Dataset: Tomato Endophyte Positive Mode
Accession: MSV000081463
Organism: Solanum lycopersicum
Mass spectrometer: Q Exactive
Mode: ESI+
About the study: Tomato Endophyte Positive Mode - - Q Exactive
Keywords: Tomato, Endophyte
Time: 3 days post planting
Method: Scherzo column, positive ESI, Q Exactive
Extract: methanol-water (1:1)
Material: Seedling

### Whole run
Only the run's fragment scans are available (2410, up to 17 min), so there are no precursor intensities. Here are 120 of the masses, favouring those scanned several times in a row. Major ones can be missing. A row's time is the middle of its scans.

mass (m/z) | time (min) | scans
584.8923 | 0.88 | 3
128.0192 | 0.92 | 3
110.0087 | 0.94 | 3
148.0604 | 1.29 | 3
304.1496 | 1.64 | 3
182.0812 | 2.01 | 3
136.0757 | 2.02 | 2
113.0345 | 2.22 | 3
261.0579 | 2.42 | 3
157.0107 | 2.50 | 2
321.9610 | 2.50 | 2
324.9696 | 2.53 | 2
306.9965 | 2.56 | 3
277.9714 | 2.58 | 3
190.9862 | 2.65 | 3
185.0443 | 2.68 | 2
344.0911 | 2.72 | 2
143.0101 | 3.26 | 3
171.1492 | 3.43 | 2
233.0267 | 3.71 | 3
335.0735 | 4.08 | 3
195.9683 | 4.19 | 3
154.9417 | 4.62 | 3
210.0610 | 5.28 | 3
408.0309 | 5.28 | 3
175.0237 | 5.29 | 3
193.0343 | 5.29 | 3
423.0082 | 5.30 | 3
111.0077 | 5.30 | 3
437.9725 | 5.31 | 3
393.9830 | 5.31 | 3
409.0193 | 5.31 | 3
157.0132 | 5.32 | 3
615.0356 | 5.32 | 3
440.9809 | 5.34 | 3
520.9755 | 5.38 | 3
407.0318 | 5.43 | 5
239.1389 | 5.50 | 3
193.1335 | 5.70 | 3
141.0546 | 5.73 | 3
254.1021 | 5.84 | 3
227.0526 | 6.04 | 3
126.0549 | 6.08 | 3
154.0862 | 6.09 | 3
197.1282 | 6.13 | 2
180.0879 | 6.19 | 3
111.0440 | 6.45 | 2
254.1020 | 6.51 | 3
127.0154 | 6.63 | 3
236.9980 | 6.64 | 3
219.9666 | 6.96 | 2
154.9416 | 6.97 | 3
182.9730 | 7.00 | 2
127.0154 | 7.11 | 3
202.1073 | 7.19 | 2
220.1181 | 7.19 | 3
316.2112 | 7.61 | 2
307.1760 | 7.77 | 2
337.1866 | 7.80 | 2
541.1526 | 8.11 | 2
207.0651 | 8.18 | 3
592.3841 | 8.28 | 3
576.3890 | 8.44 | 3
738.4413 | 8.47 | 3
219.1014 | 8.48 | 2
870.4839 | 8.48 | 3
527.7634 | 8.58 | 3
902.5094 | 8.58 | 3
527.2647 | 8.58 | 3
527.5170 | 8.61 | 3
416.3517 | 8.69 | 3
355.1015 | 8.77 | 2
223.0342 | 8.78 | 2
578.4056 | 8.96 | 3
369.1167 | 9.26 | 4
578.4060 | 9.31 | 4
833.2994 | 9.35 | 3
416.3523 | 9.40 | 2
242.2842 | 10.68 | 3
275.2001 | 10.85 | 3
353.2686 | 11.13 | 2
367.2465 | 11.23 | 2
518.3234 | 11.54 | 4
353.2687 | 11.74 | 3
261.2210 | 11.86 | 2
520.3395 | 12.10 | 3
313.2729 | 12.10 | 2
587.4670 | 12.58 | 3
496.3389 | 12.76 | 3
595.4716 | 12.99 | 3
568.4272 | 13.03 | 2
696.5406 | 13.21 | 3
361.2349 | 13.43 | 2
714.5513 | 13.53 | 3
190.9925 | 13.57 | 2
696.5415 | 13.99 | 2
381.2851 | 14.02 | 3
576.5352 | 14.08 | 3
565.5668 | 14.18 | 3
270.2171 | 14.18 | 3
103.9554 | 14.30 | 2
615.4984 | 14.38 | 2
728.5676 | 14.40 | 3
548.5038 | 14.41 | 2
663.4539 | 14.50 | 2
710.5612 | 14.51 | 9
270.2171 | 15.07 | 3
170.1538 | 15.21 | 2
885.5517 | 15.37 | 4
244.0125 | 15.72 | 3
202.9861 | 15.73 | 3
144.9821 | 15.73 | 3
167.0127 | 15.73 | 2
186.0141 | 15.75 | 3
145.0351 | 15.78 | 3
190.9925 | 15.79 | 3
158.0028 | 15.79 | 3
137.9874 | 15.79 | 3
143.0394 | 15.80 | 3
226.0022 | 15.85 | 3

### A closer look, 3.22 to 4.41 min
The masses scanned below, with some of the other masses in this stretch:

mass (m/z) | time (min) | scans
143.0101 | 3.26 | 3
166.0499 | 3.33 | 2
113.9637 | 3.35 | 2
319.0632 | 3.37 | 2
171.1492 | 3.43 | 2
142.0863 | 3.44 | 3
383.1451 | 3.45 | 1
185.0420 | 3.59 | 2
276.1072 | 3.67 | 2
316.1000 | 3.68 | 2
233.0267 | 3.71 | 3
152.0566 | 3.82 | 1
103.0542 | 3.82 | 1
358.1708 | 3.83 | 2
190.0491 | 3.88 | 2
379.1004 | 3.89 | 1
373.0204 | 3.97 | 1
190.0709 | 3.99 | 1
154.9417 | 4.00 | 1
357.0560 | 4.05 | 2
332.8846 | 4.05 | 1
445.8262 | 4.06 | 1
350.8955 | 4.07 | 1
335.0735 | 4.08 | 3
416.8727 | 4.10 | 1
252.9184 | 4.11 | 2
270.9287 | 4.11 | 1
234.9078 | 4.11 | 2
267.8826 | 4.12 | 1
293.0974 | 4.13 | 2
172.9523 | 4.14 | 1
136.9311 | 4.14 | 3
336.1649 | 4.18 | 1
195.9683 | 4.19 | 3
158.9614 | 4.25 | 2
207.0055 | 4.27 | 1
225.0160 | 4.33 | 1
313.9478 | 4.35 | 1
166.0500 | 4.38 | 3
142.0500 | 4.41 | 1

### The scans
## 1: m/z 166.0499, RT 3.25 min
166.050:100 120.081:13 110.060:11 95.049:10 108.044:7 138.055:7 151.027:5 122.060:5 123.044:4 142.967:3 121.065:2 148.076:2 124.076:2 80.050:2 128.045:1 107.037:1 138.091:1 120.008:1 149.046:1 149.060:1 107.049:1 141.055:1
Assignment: C8H8NO3+; most likely C8H7NO3 as [M+H]+. No structure assigned.
Candidates for C8H7NO3 [M+H]+, with the chance of each: Coixol, COc1ccc2nc(O)oc2c1 (46%) | 5-methoxy-3H-1,3-benzoxazol-2-one, COc1ccc2oc(=O)[nH]c2c1 (11%) | not listed (43%)
Peak assignments: 80.050 = C5H6N+ (C3H2O3 lost) | 95.049 = C6H7O+ (C2HNO2 lost) | 107.037 = C6H5NO+• | 107.049 = C7H7O+ (CHNO2 lost) | 108.044 = C6H6NO+ (C2H2O2 lost) | 110.060 = C6H8NO+ (C2O2 lost) | 122.060 = C7H8NO+ (CO2 lost) | 123.044 = C7H7O2+ (HNCO lost) | 138.055 = C7H8NO2+ (CO lost) | 151.027 = C7H5NO3+• | 166.050 = C8H8NO3+ precursor

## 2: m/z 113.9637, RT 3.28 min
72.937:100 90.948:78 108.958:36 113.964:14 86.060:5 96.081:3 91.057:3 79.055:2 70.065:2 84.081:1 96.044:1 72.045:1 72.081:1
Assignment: Reads as iron adduct ion (FeC2H4NO+).

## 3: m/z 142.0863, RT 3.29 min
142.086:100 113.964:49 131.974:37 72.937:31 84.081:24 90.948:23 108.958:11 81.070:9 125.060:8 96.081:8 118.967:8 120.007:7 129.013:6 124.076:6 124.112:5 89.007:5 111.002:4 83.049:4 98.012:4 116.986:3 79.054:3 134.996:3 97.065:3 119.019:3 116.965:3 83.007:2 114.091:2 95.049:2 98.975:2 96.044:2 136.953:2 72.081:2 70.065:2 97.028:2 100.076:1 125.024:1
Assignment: Best ion formula, uncertain: C7H12NO2+.

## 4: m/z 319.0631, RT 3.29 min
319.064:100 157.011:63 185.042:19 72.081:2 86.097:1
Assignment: Best ion formula, uncertain: C10H16NaO10+. This ion alone may not settle the call.
Peak assignments: 157.011 = C4H6NaO5+ | 185.042 = C6H10NaO5+ | 319.064 = C10H16NaO10+ precursor

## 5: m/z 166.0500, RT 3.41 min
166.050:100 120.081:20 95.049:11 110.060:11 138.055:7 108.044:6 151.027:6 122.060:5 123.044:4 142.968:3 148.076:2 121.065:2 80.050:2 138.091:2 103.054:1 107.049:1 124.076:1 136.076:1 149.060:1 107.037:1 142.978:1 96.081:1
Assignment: C8H8NO3+; most likely C8H7NO3 as [M+H]+. No structure assigned.
Candidates for C8H7NO3 [M+H]+, with the chance of each: Coixol, COc1ccc2nc(O)oc2c1 (46%) | 5-methoxy-3H-1,3-benzoxazol-2-one, COc1ccc2oc(=O)[nH]c2c1 (11%) | not listed (43%)
Peak assignments: 80.050 = C5H6N+ (C3H2O3 lost) | 95.049 = C6H7O+ (C2HNO2 lost) | 107.049 = C7H7O+ (CHNO2 lost) | 108.044 = C6H6NO+ (C2H2O2 lost) | 110.060 = C6H8NO+ (C2O2 lost) | 122.060 = C7H8NO+ (CO2 lost) | 123.044 = C7H7O2+ (HNCO lost) | 138.055 = C7H8NO2+ (CO lost) | 151.027 = C7H5NO3+• | 166.050 = C8H8NO3+ precursor

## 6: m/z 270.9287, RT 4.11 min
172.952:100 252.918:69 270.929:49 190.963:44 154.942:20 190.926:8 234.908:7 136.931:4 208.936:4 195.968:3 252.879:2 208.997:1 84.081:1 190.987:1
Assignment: Likely inorganic or metal-containing ion.

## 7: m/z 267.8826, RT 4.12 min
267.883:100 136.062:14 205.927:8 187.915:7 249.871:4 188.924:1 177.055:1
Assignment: Likely inorganic or metal-containing ion.

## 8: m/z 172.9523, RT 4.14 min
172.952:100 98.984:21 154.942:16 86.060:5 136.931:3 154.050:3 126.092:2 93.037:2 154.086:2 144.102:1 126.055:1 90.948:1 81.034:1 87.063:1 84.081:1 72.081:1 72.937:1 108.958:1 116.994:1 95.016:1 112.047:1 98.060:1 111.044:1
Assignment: Reads as iron adduct ion (FeC2H3N3O3+). This scan alone may not settle the call.

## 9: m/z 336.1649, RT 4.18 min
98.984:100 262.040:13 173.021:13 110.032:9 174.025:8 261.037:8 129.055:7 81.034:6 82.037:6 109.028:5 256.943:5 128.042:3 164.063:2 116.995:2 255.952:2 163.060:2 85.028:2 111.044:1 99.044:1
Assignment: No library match. No confident formula. Small ions: 129.055 C6H9O3+, 81.034 C5H5O+.

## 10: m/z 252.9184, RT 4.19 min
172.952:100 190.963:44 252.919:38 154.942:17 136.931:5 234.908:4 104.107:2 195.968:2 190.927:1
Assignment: Likely inorganic or metal-containing ion.

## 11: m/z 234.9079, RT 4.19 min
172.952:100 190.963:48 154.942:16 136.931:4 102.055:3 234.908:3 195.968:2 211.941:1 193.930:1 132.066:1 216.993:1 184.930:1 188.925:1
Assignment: Likely inorganic or metal-containing ion.

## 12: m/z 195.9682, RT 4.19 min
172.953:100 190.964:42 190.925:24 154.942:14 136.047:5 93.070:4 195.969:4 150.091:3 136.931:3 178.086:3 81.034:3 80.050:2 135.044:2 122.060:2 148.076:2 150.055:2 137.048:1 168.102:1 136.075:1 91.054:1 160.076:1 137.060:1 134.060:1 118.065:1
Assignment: Likely inorganic or metal-containing ion. This scan alone may not settle the call.

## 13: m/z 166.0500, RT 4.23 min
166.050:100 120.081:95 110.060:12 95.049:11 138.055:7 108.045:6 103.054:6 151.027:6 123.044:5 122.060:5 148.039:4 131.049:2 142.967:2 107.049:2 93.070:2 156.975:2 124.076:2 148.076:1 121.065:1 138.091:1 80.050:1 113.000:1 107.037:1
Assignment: C8H8NO3+; most likely C8H7NO3 as [M+H]+. No structure assigned.

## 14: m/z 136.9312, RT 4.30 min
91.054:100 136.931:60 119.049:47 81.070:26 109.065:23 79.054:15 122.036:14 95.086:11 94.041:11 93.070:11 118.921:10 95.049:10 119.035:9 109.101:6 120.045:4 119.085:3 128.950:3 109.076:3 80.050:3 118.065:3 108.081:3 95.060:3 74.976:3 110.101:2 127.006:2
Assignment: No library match. No confident formula. Precursor loses H2O to 118.921.

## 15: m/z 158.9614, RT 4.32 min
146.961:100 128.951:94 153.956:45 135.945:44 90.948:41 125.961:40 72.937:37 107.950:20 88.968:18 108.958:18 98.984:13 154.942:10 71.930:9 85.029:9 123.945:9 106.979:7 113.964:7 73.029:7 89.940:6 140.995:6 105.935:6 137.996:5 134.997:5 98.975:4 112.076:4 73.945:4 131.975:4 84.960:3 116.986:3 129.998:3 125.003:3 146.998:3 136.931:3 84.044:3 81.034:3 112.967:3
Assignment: Likely salt cluster ion.

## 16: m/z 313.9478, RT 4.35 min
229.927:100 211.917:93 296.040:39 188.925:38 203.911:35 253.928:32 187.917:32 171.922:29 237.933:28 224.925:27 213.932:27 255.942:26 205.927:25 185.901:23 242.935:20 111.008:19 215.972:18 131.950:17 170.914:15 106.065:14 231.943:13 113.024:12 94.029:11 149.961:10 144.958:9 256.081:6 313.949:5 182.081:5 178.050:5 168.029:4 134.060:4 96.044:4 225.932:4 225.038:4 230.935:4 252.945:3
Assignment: Likely inorganic or metal-containing ion.

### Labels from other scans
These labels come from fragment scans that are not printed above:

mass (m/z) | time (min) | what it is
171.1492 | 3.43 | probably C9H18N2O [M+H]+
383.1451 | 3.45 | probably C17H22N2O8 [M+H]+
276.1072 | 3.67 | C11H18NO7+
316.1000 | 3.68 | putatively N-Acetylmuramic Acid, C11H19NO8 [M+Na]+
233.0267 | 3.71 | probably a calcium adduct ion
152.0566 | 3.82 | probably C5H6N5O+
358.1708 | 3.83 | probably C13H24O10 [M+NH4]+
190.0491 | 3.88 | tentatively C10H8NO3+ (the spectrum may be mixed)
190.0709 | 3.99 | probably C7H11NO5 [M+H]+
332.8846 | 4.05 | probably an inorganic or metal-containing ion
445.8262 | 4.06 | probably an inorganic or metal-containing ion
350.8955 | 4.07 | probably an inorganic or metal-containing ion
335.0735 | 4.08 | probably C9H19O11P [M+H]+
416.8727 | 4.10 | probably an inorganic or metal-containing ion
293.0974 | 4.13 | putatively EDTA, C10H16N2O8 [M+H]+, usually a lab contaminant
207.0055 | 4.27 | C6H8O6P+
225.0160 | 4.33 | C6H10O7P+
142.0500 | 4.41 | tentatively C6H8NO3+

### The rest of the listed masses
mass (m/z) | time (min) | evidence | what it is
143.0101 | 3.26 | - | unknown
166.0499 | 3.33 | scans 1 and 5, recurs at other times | probably C8H7NO3 [M+H]+ (perhaps background, or a peak's tail)
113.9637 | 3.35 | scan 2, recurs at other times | probably an iron adduct ion (perhaps background, or a peak's tail)
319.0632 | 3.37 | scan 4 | tentatively C10H16NaO10+
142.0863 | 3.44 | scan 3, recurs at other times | tentatively C7H12NO2+ (perhaps background, or a peak's tail)
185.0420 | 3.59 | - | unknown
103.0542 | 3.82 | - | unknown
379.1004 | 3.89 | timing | probably [M+K]+ of the molecule that gives 358.1708 (C13H24O10)
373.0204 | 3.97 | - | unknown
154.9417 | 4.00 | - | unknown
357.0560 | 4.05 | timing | probably [M+Na]+ of the molecule that gives 335.0735 (C9H19O11P)
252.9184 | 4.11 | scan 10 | probably an inorganic or metal-containing ion
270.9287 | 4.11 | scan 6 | probably an inorganic or metal-containing ion
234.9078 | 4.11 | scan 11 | probably an inorganic or metal-containing ion
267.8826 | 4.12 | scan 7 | probably an inorganic or metal-containing ion
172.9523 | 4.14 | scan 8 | probably an iron adduct ion
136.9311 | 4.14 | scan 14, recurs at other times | unknown (perhaps background, or a peak's tail)
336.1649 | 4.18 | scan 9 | unknown
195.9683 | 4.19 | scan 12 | probably an inorganic or metal-containing ion
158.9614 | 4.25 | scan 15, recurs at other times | probably a salt cluster ion (perhaps background, or a peak's tail)
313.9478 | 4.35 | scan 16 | probably an inorganic or metal-containing ion
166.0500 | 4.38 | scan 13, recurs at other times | probably C8H7NO3 [M+H]+ (perhaps background, or a peak's tail)

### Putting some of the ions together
- At 3.83 min, 2 masses probably come from one molecule, C13H24O10: 358.1708 [M+NH4]+ and 379.1004 [M+K]+.
- At 4.08 min, 2 masses probably come from one molecule, C9H19O11P: 335.0735 [M+H]+ and 357.0560 [M+Na]+.